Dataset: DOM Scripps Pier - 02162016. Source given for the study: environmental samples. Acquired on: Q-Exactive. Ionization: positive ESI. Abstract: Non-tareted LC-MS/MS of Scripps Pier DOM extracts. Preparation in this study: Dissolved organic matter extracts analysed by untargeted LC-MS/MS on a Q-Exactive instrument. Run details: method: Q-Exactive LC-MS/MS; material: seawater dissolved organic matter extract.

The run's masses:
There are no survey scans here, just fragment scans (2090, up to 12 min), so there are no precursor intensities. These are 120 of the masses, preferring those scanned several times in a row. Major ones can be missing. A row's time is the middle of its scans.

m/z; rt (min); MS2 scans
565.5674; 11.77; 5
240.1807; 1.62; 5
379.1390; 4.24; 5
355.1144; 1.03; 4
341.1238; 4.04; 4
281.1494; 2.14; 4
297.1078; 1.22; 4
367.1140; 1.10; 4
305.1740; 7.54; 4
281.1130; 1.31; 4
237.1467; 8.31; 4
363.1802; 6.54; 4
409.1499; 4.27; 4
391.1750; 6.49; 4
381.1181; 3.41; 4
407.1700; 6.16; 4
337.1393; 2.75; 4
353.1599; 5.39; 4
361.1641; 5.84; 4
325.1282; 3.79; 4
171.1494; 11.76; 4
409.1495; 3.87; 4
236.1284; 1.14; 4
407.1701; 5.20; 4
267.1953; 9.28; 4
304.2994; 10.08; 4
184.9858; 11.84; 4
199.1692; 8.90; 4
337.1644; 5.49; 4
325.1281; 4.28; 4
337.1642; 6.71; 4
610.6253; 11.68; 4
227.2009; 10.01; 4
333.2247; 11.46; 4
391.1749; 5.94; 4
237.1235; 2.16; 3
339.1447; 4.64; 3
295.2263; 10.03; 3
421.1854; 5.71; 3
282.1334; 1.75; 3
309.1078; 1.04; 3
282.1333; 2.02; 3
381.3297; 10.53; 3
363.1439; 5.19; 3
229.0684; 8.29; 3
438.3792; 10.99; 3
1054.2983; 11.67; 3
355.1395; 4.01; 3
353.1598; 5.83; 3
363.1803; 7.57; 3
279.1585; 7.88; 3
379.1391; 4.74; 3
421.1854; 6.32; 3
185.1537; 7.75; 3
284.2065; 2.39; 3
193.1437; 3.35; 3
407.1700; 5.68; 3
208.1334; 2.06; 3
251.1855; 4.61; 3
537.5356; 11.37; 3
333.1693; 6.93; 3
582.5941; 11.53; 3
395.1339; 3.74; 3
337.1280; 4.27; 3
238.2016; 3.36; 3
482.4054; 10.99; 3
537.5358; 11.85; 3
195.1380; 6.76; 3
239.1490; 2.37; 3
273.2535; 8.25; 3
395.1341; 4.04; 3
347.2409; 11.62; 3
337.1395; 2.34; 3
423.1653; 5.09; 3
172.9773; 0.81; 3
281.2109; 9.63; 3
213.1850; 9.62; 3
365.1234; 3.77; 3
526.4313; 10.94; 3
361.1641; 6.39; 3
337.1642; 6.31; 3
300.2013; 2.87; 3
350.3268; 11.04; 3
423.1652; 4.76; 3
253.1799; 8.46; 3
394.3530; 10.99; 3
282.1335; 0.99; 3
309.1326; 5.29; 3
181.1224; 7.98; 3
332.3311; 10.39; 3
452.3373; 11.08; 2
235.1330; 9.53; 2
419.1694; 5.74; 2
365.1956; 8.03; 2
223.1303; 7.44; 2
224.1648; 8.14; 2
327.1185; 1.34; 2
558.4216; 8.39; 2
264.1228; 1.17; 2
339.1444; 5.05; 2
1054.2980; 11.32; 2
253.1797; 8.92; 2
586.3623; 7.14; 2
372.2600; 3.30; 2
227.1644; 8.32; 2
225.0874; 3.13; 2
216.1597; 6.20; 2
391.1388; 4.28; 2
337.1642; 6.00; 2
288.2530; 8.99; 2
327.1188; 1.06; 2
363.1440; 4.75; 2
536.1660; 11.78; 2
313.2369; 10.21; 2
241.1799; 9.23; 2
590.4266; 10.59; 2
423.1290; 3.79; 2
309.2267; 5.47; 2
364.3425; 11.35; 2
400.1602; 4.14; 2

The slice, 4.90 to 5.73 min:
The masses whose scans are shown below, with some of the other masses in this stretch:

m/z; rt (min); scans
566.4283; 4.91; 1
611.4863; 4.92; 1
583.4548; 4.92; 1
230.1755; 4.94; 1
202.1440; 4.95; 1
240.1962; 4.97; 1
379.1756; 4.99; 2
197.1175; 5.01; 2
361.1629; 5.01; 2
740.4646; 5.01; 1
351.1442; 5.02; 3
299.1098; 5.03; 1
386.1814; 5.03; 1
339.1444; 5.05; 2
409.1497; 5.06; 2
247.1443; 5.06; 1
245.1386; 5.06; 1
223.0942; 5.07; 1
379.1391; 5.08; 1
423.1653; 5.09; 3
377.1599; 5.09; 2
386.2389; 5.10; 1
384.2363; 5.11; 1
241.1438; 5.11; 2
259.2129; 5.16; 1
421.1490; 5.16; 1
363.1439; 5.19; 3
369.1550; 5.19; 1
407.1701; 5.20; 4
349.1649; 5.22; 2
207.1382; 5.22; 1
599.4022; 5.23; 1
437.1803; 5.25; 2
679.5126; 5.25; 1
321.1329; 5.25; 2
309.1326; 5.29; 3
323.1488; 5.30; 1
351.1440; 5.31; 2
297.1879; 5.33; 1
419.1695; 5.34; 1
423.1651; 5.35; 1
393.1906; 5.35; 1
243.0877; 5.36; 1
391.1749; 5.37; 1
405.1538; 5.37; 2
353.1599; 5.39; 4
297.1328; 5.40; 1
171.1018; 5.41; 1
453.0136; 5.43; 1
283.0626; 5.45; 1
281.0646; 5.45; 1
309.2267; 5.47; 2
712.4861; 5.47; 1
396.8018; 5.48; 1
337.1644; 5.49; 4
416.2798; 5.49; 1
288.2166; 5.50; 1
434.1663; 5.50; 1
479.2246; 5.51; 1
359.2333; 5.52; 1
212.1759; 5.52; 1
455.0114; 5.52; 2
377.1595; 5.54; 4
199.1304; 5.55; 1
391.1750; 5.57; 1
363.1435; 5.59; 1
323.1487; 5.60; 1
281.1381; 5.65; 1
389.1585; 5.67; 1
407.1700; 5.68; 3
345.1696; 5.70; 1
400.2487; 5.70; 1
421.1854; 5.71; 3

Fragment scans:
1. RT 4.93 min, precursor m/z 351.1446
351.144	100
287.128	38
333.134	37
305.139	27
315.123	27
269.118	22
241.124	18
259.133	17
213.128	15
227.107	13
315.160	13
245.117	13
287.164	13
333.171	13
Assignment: Likely formula C18H22O7 ([M+H]+, ion C18H23O7+). (p = 0.86).
Peaks:
- 351.144: C18H23O7+ precursor
- 333.134: C18H21O6+
- 315.123: C18H19O5+
- 305.139: C17H21O5+
- 287.128: C17H19O4+
- 269.118: C17H17O3+
- 259.133: C16H19O3+
- 245.117: C15H17O3+
- 241.124: C16H17O2+
- 227.107: C15H15O2+
- 213.128: C15H17O+

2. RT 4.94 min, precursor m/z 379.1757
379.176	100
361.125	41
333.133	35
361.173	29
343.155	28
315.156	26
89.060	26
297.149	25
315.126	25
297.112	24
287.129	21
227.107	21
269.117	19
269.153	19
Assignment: Likely formula C20H26O7 ([M+H]+, ion C20H27O7+). (p = 0.91).
Peaks:
- 379.176: C20H27O7+ precursor
- 343.155: C20H23O5+
- 333.133: C18H21O6+
- 297.149: C19H21O3+
- 297.112: C18H17O4+
- 287.129: C17H19O4+
- 269.153: C18H21O2+
- 269.117: C17H17O3+
- 227.107: C15H15O2+
- 89.060: C4H9O2+

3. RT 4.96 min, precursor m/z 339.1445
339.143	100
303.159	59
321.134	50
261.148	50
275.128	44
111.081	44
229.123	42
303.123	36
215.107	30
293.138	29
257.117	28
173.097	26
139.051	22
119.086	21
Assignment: Likely formula C17H22O7 ([M+H]+, ion C17H23O7+). (p = 0.92).
Peaks:
- 339.143: C17H23O7+ precursor
- 321.134: C17H21O6+
- 303.123: C17H19O5+
- 293.138: C16H21O5+
- 275.128: C16H19O4+
- 261.148: C16H21O3+
- 257.117: C16H17O3+
- 229.123: C15H17O2+
- 215.107: C14H15O2+
- 173.097: C12H13O+
- 119.086: C9H11+
- 111.081: C7H11O+

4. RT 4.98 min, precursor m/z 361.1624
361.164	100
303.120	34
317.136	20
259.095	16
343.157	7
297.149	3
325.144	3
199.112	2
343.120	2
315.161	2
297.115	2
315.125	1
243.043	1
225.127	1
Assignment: Ranked ion formulas (unconfirmed): C18H26NaO6+, score 0.08.

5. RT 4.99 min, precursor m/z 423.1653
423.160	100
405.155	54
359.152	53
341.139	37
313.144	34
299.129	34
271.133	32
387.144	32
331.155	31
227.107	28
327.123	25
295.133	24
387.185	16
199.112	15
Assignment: Mass differences fit H2O to 405.155, 2 H2O to 387.144.

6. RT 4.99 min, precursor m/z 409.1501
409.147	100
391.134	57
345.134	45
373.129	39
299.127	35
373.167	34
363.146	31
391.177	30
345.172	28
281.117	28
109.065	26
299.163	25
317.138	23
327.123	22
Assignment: Mass differences fit 2 H2O to 373.129, CH2O2 to 363.146, CH2O2 + H2O to 345.134. Low-mass fragments fit 109.065 C7H9O+.

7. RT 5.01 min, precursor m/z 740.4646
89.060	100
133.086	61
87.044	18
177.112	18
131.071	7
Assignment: Likely HO-PEG16-OH, OCCOCCOCCOCCOCCOCCOCCOCCOCCOCCOCCOCCOCCOCCOCCOCCO (C32H66O17, [M+NH4]+). (p = 0.83).
Peaks:
- 177.112: C8H17O4+
- 133.086: C6H13O3+
- 131.071: C6H11O3+
- 89.060: C4H9O2+
- 87.044: C4H7O2+
Chance of each structure for C32H66O17 [M+NH4]+:
- 0.83 HO-PEG16-OH, OCCOCCOCCOCCOCCOCCOCCOCCOCCOCCOCCOCCOCCOCCOCCOCCO
- 0.17 other

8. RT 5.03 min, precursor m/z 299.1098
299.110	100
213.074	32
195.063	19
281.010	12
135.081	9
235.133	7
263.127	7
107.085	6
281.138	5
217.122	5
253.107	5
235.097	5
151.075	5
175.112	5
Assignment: Ion formula probably C12H20NaO7+. This scan alone may not settle the call. (p = 0.77).
Peaks:
- 299.110: C12H20NaO7+ precursor
- 213.074: C8H14NaO5+
- 195.063: C8H12NaO4+
- 151.075: C9H11O2+
- 135.081: C9H11O+
- 107.085: C8H11+
Chance of each structure for C12H20O7 [M+Na]+:
- 0.11 3R-[3R-(3R-Hydroxybutyryloxy)-butyryloxy)buteric acid, CC(O)CC(=O)OC(C)CC(=O)OC(C)CC(=O)O
- 0.89 other

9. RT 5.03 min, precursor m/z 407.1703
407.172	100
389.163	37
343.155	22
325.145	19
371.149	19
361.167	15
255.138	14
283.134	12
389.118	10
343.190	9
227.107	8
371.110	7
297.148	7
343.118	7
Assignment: Likely formula C21H26O8 ([M+H]+, ion C21H27O8+). (p = 0.84).
Peaks:
- 407.172: C21H27O8+ precursor
- 371.149: C21H23O6+
- 343.155: C20H23O5+
- 343.118: C19H19O6+
- 325.145: C20H21O4+
- 297.148: C19H21O3+
- 283.134: C18H19O3+
- 255.138: C17H19O2+
- 227.107: C15H15O2+

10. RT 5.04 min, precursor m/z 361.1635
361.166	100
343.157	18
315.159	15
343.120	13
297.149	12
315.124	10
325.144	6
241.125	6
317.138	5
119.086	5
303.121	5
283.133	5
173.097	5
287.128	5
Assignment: The ion is C20H25O6+. May be an in-source fragment. (p = 0.95).
Peaks:
- 361.166: C20H25O6+ precursor
- 325.144: C20H21O4+
- 317.138: C18H21O5+
- 315.159: C19H23O4+
- 315.124: C18H19O5+
- 297.149: C19H21O3+
- 287.128: C17H19O4+
- 283.133: C18H19O3+
- 173.097: C12H13O+
- 119.086: C9H11+

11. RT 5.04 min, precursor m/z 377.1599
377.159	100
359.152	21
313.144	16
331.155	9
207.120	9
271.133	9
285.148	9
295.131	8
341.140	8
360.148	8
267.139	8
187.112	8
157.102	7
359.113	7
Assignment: Likely formula C20H24O7 ([M+H]+, ion C20H25O7+). (p = 0.90). Class: Prenol lipids.
Peaks:
- 377.159: C20H25O7+ precursor
- 341.140: C20H21O5+
- 331.155: C19H23O5+
- 313.144: C19H21O4+
- 285.148: C18H21O3+
- 271.133: C17H19O3+
- 267.139: C18H19O2+
- 187.112: C13H15O+
- 157.102: C12H13+
Chance of each structure for C20H24O7 [M+H]+:
- 0.32 Ailanthone, C=C1C(O)C2(O)OCC34C(CC5C(C)=CC(=O)C(O)C5(C)C23)OC(=O)CC14
- 0.17 Shinjudilactone, CC1=CC(=O)C(O)C2(C)C1CC1OC(=O)CC3C(C)C4(O)C(=O)OCC13C42
- 0.05 Sculponin g, C=C1C(=O)C23CC1CC(O)C2C12COC4OC(O)C(C)(CCC1OC3=O)C42
- 0.46 other

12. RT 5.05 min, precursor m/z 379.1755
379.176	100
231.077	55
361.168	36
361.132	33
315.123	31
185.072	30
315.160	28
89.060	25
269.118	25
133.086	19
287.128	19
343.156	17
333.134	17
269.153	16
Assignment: Likely formula C20H26O7 ([M+H]+, ion C20H27O7+). (p = 0.91).
Peaks:
- 379.176: C20H27O7+ precursor
- 343.156: C20H23O5+
- 333.134: C18H21O6+
- 315.160: C19H23O4+
- 315.123: C18H19O5+
- 287.128: C17H19O4+
- 269.153: C18H21O2+
- 269.118: C17H17O3+
- 133.086: C6H13O3+
- 89.060: C4H9O2+

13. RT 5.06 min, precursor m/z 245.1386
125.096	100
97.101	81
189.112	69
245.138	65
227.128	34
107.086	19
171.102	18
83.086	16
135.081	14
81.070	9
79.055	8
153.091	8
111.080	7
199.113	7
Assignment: The ion is C12H21O5+. (p = 0.99).
Peaks:
- 245.138: C12H21O5+ precursor
- 227.128: C12H19O4+
- 189.112: C9H17O4+
- 171.102: C9H15O3+
- 153.091: C9H13O2+
- 135.081: C9H11O+
- 125.096: C8H13O+
- 111.080: C7H11O+
- 107.086: C8H11+
- 97.101: C7H13+
- 83.086: C6H11+
- 81.070: C6H9+
- 79.055: C6H7+

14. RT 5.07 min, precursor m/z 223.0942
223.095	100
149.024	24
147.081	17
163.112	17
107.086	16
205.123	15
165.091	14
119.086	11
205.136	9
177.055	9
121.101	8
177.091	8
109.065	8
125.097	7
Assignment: Ion formula probably C10H16NaO4+. (p = 0.55).
Peaks:
- 223.095: C10H16NaO4+ precursor
- 165.091: C10H13O2+
- 147.081: C10H11O+
- 125.097: C8H13O+
- 121.101: C9H13+
- 119.086: C9H11+
- 109.065: C7H9O+
- 107.086: C8H11+

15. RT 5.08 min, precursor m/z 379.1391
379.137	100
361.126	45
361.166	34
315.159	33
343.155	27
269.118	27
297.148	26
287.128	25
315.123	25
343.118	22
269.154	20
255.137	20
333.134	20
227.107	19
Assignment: Mass differences fit 2 H2O to 343.118, CH2O2 to 333.134, CH2O2 + H2O to 315.123.

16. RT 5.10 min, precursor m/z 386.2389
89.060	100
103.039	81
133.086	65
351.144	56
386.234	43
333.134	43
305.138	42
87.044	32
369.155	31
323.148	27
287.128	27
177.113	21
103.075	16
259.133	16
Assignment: Likely formula C16H32O9 ([M+NH4]+, ion C16H36NO9+). (p = 0.74).
Peaks:
- 177.113: C8H17O4+
- 133.086: C6H13O3+
- 103.075: C5H11O2+
- 103.039: C4H7O3+
- 89.060: C4H9O2+
- 87.044: C4H7O2+

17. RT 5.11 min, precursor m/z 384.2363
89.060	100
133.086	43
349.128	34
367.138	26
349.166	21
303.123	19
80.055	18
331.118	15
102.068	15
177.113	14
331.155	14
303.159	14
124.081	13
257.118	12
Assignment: Low-mass fragments fit 133.086 C6H13O3+, 89.060 C4H9O2+. Possible markers: 133.086 (polyethylene glycol unit), 89.060 (polyethylene glycol unit).

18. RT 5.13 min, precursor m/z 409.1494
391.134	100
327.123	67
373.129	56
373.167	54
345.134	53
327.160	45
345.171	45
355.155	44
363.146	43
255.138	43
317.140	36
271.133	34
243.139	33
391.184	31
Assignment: Likely formula C20H24O9 ([M+H]+, ion C20H25O9+). (p = 0.83).
Peaks:
- 373.129: C20H21O7+
- 345.134: C19H21O6+
- 327.123: C19H19O5+
- 317.140: C18H21O5+
- 271.133: C17H19O3+
- 255.138: C17H19O2+
- 243.139: C16H19O2+
Chance of each structure for C20H24O9 [M+H]+:
- 0.13 CC1C(=O)OC2C(O)C34C5CC(C(C)(C)C)C36CC(=O)OC6OC4(C(=O)O5)C12O
- 0.10 CC1=CC(=O)C(O)C2(C)C1CC1OC(=O)C(O)C3(O)C(C)C4(O)C(=O)OCC13C42
- 0.06 Eurycomanone, C=C1C(O)C2(O)OCC34C(CC5C(C)=CC(=O)C(O)C5(C)C23)OC(=O)C(O)C14O
- 0.03 CC1C(=O)OC2CC34C5OC(=O)C3(OC3OC(=O)C(O)C34C(C(C)(C)C)C5O)C21
- 0.68 other

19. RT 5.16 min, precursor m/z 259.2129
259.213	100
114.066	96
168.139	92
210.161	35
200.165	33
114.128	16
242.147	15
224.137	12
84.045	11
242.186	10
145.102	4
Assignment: Likely formula C12H26N4O2 ([M+H]+, ion C12H27N4O2+). (p = 0.83). Class: Carboxylic acids and derivatives.
Peaks:
- 259.213: C12H27N4O2+ precursor
- 242.186: C12H24N3O2+
- 210.161: C11H20N3O+
- 200.165: C11H22NO2+
- 168.139: C10H18NO+
- 114.128: C7H16N+
- 114.066: C4H8N3O+
- 84.045: C4H6NO+

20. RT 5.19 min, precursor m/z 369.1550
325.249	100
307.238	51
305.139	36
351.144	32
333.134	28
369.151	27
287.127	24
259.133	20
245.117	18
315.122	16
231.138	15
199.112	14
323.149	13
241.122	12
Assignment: Ion formula probably C18H25O8+. (p = 0.59).
Peaks:
- 369.151: C18H25O8+ precursor
- 351.144: C18H23O7+
- 333.134: C18H21O6+
- 323.149: C17H23O6+
- 315.122: C18H19O5+
- 305.139: C17H21O5+
- 287.127: C17H19O4+
- 259.133: C16H19O3+
- 245.117: C15H17O3+
- 241.122: C16H17O2+
- 231.138: C15H19O2+
- 199.112: C14H15O+

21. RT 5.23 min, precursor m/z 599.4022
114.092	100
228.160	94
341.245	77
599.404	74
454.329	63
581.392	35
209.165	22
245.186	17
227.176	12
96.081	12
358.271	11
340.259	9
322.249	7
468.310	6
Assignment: Tentatively O=C(O)CCCCCNC(=O)CCCCCNC(=O)CCCCCNC(=O)CCCCCNC(=O)CCCCC(=O)O (C30H54N4O8, [M+H]+). (p = 0.52). Class: Fatty Acyls.
Peaks:
- 599.404: C30H55N4O8+ precursor
- 581.392: C30H53N4O7+
- 454.329: C24H44N3O5+
- 358.271: C18H36N3O4+
- 341.245: C18H33N2O4+
- 340.259: C18H34N3O3+
- 322.249: C18H32N3O2+
- 245.186: C12H25N2O3+
- 228.160: C12H22NO3+
- 227.176: C12H23N2O2+
- 209.165: C12H21N2O+
- 114.092: C6H12NO+
- 96.081: C6H10N+
Chance of each structure for C30H54N4O8 [M+H]+:
- 0.52 O=C(O)CCCCCNC(=O)CCCCCNC(=O)CCCCCNC(=O)CCCCCNC(=O)CCCCC(=O)O
- 0.48 other

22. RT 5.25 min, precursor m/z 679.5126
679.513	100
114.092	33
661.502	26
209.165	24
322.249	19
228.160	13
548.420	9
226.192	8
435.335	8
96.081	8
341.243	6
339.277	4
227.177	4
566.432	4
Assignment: Ion formula probably C36H67N6O6+. (p = 0.81).
Peaks:
- 679.513: C36H67N6O6+ precursor
- 661.502: C36H65N6O5+
- 566.432: C35H56N3O3+
- 341.243: C18H33N2O4+
- 339.277: C18H35N4O2+
- 322.249: C18H32N3O2+
- 228.160: C12H22NO3+
- 227.177: C12H23N2O2+
- 226.192: C12H24N3O+
- 209.165: C12H21N2O+
- 114.092: C6H12NO+
- 96.081: C6H10N+

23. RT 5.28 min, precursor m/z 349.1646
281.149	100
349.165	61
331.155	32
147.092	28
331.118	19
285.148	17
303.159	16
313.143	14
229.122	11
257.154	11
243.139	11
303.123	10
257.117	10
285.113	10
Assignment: Likely formula C19H24O6 ([M+H]+, ion C19H25O6+).

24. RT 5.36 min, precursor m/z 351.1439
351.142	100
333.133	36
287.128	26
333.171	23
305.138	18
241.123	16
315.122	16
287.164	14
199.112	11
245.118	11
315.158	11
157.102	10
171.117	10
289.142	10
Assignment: Likely formula C18H22O7 ([M+H]+, ion C18H23O7+). (p = 0.92).
Peaks:
- 351.142: C18H23O7+ precursor
- 333.133: C18H21O6+
- 315.122: C18H19O5+
- 305.138: C17H21O5+
- 287.128: C17H19O4+
- 245.118: C15H17O3+
- 241.123: C16H17O2+
- 199.112: C14H15O+
- 171.117: C13H15+
- 157.102: C12H13+
Chance of each structure for C18H22O7 [M+H]+:
- 0.15 CCc1oc(=O)cc2c1CC1OC(=O)C3(C)C(O)C(O)C(O)C2(C)C13
- 0.10 CC(C)C1OC(=O)C2=C1C(O)C1OC(=O)C3(C)C(O)C4OC4C2(C)C13
- 0.07 CC1C(=O)OC2CC34C5CC(C(C)(C)C)C3C(=O)OC4(C(=O)O5)C21O
- 0.05 CC(O)C1OC(=O)C=C2C3(C)C(O)CCC4(C)C(=O)OC(C43)C3OC213
- 0.63 other

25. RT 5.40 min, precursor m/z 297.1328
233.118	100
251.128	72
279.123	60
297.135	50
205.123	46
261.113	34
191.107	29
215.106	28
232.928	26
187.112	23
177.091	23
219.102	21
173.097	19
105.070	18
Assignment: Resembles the [M+H]+ spectrum of a known compound (CC1C(=O)OC2C1CCC1(C)C(=O)C(=O)C(O)C(C)C21, m/z 281.1384); the precursor differs by +O. Likely C15H20O6, observed as [M+H]+. The formula is firmer than the structure.
Peaks:
- 297.135: C15H21O6+ precursor
- 279.123: C15H19O5+
- 261.113: C15H17O4+
- 251.128: C14H19O4+
- 233.118: C14H17O3+
- 215.106: C14H15O2+
- 205.123: C13H17O2+
- 191.107: C12H15O2+
- 187.112: C13H15O+
- 177.091: C11H13O2+
- 173.097: C12H13O+
- 105.070: C8H9+

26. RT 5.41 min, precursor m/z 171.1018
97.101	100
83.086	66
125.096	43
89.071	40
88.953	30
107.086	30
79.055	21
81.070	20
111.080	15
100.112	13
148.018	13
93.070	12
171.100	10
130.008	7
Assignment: The ion is C9H15O3+. (p = 1.00).
Peaks:
- 171.100: C9H15O3+ precursor
- 125.096: C8H13O+
- 111.080: C7H11O+
- 107.086: C8H11+
- 97.101: C7H13+
- 93.070: C7H9+
- 83.086: C6H11+
- 81.070: C6H9+
- 79.055: C6H7+

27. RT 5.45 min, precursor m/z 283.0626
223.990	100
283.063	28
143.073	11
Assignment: Ion formula probably C13H18BrN2+. The selected precursor is its M+2 isotope peak.

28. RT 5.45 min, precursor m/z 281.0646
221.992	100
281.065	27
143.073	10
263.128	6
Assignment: The ion is C13H18BrN2+. (p = 0.99).
Peaks:
- 281.065: C13H18BrN2+ precursor
- 221.992: C10H9BrN+
- 143.073: C10H9N+•
Chance of each structure for C13H18BrN2 [M]+:
- 0.07 2-(5-bromo-1H-indol-3-yl)ethyl-trimethylazanium, C[N+](C)(C)CCc1c[nH]c2ccc(Br)cc12
- 0.06 C[N+](C)(C)CCc1c[nH]c2cc(Br)ccc12 (in silico)
- 0.87 other

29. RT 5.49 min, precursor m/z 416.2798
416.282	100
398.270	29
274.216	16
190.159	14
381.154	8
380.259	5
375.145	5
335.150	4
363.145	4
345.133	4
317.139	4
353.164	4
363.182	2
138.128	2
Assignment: Likely formula C25H37NO4 ([M+H]+, ion C25H38NO4+). (p = 0.77).
Peaks:
- 416.282: C25H38NO4+ precursor
- 398.270: C25H36NO3+
- 380.259: C25H34NO2+
- 274.216: C18H28NO+
- 190.159: C13H20N+
- 138.128: C9H16N+
Chance of each structure for C25H37NO4 [M+H]+:
- 0.09 Phomacin C, CC1=CC2C=C(C)C(C)C3C(CC(C)C)NC(=O)C23C(=O)C=CC(O)CC(CO)C1
- 0.04 Cytochrysin B, CC1=CC2C=C(C)C(C)C3C(CC(C)C)NC(=O)C23OC(=O)C=CC(O)CC(C)C1
- 0.87 other

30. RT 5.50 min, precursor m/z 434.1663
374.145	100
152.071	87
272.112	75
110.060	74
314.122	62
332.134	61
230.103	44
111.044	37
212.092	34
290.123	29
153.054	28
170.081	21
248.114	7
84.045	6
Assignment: Ion formula probably C18H28NO11+. (p = 0.75).
Peaks:
- 374.145: C16H24NO9+
- 332.134: C14H22NO8+
- 290.123: C12H20NO7+
- 272.112: C12H18NO6+
- 248.114: C10H18NO6+
- 230.103: C10H16NO5+
- 212.092: C10H14NO4+
- 170.081: C8H12NO3+
- 153.054: C8H9O3+
- 152.071: C8H10NO2+
- 111.044: C6H7O2+
- 110.060: C6H8NO+
- 84.045: C4H6NO+
Chance of each structure for C18H27NO11 [M+H]+:
- 0.34 CC(=O)OCC(OC(C)=O)C(C(OC(C)=O)C(OC(C)=O)OC(C)=O)N(C)C(C)=O
- 0.11 (2-acetamido-3,4,5,6-tetraacetyloxyhexyl) acetate, CC(=O)NC(COC(C)=O)C(OC(C)=O)C(OC(C)=O)C(COC(C)=O)OC(C)=O
- 0.55 other

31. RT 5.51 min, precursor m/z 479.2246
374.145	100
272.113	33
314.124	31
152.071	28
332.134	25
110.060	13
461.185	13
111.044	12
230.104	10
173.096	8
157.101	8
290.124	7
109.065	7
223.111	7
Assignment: Low-mass fragments fit 157.101 C12H13+, 152.071 C8H10NO2+, 111.044 C6H7O2+, 110.060 C6H8NO+, 109.065 C7H9O+.

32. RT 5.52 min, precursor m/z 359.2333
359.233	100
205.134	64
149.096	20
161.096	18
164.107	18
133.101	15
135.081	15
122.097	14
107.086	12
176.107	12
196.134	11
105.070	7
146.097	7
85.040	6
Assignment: The ion is C21H31N2O3+. (p = 0.93).
Peaks:
- 359.233: C21H31N2O3+ precursor
- 205.134: C12H17N2O+
- 196.134: C11H18NO2+
- 176.107: C11H14NO+
- 164.107: C10H14NO+
- 161.096: C11H13O+
- 149.096: C10H13O+
- 146.097: C10H12N+
- 135.081: C9H11O+
- 133.101: C10H13+
- 122.097: C8H12N+
- 107.086: C8H11+
- 105.070: C8H9+
- 85.040: C3H5N2O+

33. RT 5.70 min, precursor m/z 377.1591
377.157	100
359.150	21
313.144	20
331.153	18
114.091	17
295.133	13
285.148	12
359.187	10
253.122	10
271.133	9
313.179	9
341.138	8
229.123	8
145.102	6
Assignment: Mass differences fit H2O to 359.150, 2 H2O to 341.138, CH2O2 to 331.153, CH2O2 + H2O to 313.144. Low-mass fragments fit 145.102 C11H13+.

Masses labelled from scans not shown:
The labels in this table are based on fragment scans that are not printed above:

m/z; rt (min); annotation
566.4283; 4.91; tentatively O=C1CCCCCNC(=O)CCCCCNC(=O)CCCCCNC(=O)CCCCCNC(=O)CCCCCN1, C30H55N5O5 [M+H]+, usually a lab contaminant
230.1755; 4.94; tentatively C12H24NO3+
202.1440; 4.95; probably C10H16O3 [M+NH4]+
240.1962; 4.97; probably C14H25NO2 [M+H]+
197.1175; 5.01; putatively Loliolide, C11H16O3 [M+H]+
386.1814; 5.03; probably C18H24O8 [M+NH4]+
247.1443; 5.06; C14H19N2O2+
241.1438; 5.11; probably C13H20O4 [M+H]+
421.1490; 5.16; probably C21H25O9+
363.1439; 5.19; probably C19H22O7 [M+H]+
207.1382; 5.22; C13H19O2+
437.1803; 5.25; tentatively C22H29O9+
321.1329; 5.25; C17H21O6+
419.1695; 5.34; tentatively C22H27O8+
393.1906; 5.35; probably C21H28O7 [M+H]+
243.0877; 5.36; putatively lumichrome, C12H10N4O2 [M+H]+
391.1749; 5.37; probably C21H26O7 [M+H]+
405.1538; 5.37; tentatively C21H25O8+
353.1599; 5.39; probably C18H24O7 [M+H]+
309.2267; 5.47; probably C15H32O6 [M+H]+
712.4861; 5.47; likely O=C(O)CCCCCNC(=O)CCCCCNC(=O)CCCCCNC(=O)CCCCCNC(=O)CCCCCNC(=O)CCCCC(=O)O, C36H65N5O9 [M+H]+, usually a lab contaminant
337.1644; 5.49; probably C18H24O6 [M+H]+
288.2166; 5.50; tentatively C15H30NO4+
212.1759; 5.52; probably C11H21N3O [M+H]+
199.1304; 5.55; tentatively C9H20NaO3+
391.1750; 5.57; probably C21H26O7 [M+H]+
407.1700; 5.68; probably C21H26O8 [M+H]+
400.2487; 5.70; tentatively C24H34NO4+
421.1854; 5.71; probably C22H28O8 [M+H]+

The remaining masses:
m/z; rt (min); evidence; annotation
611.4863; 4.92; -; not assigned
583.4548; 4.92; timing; probably [M+NH4]+ of the molecule that gives 566.4283 (C30H55N5O5), usually a lab contaminant
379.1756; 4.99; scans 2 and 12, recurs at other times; probably C20H26O7 [M+H]+ (perhaps background, or a peak's tail)
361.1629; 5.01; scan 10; probably C20H25O6+
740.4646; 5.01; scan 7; likely HO-PEG16-OH, C32H66O17 [M+NH4]+, usually a lab contaminant
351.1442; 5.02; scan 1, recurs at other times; probably C18H22O7 [M+H]+ (perhaps background, or a peak's tail)
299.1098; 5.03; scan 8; tentatively C12H20NaO7+
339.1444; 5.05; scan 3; probably C17H22O7 [M+H]+
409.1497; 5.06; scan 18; probably C20H24O9 [M+H]+
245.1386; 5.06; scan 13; C12H21O5+
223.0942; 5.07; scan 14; tentatively C10H16NaO4+
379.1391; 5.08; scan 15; not assigned
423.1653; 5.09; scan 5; not assigned
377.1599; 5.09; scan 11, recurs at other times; probably C20H24O7 [M+H]+ (perhaps background, or a peak's tail)
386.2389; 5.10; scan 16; probably C16H32O9 [M+NH4]+
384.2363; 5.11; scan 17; not assigned
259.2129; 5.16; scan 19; probably C12H26N4O2 [M+H]+
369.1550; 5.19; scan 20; tentatively C18H25O8+
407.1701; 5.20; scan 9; probably C21H26O8 [M+H]+
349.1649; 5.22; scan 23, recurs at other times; probably C19H24O6 [M+H]+ (perhaps background, or a peak's tail)
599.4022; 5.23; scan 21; tentatively O=C(O)CCCCCNC(=O)CCCCCNC(=O)CCCCCNC(=O)CCCCCNC(=O)CCCCC(=O)O, C30H54N4O8 [M+H]+, usually a lab contaminant
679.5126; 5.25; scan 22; tentatively C36H67N6O6+
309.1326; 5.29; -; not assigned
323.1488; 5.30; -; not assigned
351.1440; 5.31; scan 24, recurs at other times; probably C18H22O7 [M+H]+ (perhaps background, or a peak's tail)
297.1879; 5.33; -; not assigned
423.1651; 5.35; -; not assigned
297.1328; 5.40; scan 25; probably C15H20O6 [M+H]+
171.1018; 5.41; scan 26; C9H15O3+
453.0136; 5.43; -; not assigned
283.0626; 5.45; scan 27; perhaps an isotope peak of C13H18BrN2+
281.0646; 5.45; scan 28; C13H18BrN2+
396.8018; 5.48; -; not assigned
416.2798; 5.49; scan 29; probably C25H37NO4 [M+H]+
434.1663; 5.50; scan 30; tentatively C18H28NO11+
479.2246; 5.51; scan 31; not assigned
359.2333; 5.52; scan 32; C21H31N2O3+
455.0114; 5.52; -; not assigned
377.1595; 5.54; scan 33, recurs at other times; not assigned (perhaps background, or a peak's tail)
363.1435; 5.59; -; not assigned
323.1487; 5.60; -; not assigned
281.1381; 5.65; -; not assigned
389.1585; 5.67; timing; probably [M+H-H2O]+ of the molecule that gives 407.1700 (C21H26O8)
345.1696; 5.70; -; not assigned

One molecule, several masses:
- At 4.91 min, 2 masses probably come from one molecule, tentatively O=C1CCCCCNC(=O)CCCCCNC(=O)CCCCCNC(=O)CCCCCNC(=O)CCCCCN1 (C30H55N5O5), usually a lab contaminant: 566.4283 [M+H]+ and 583.4548 [M+NH4]+.
- At 5.68 min, 2 masses probably come from one molecule, C21H26O8: 407.1700 [M+H]+ and 389.1585 [M+H-H2O]+.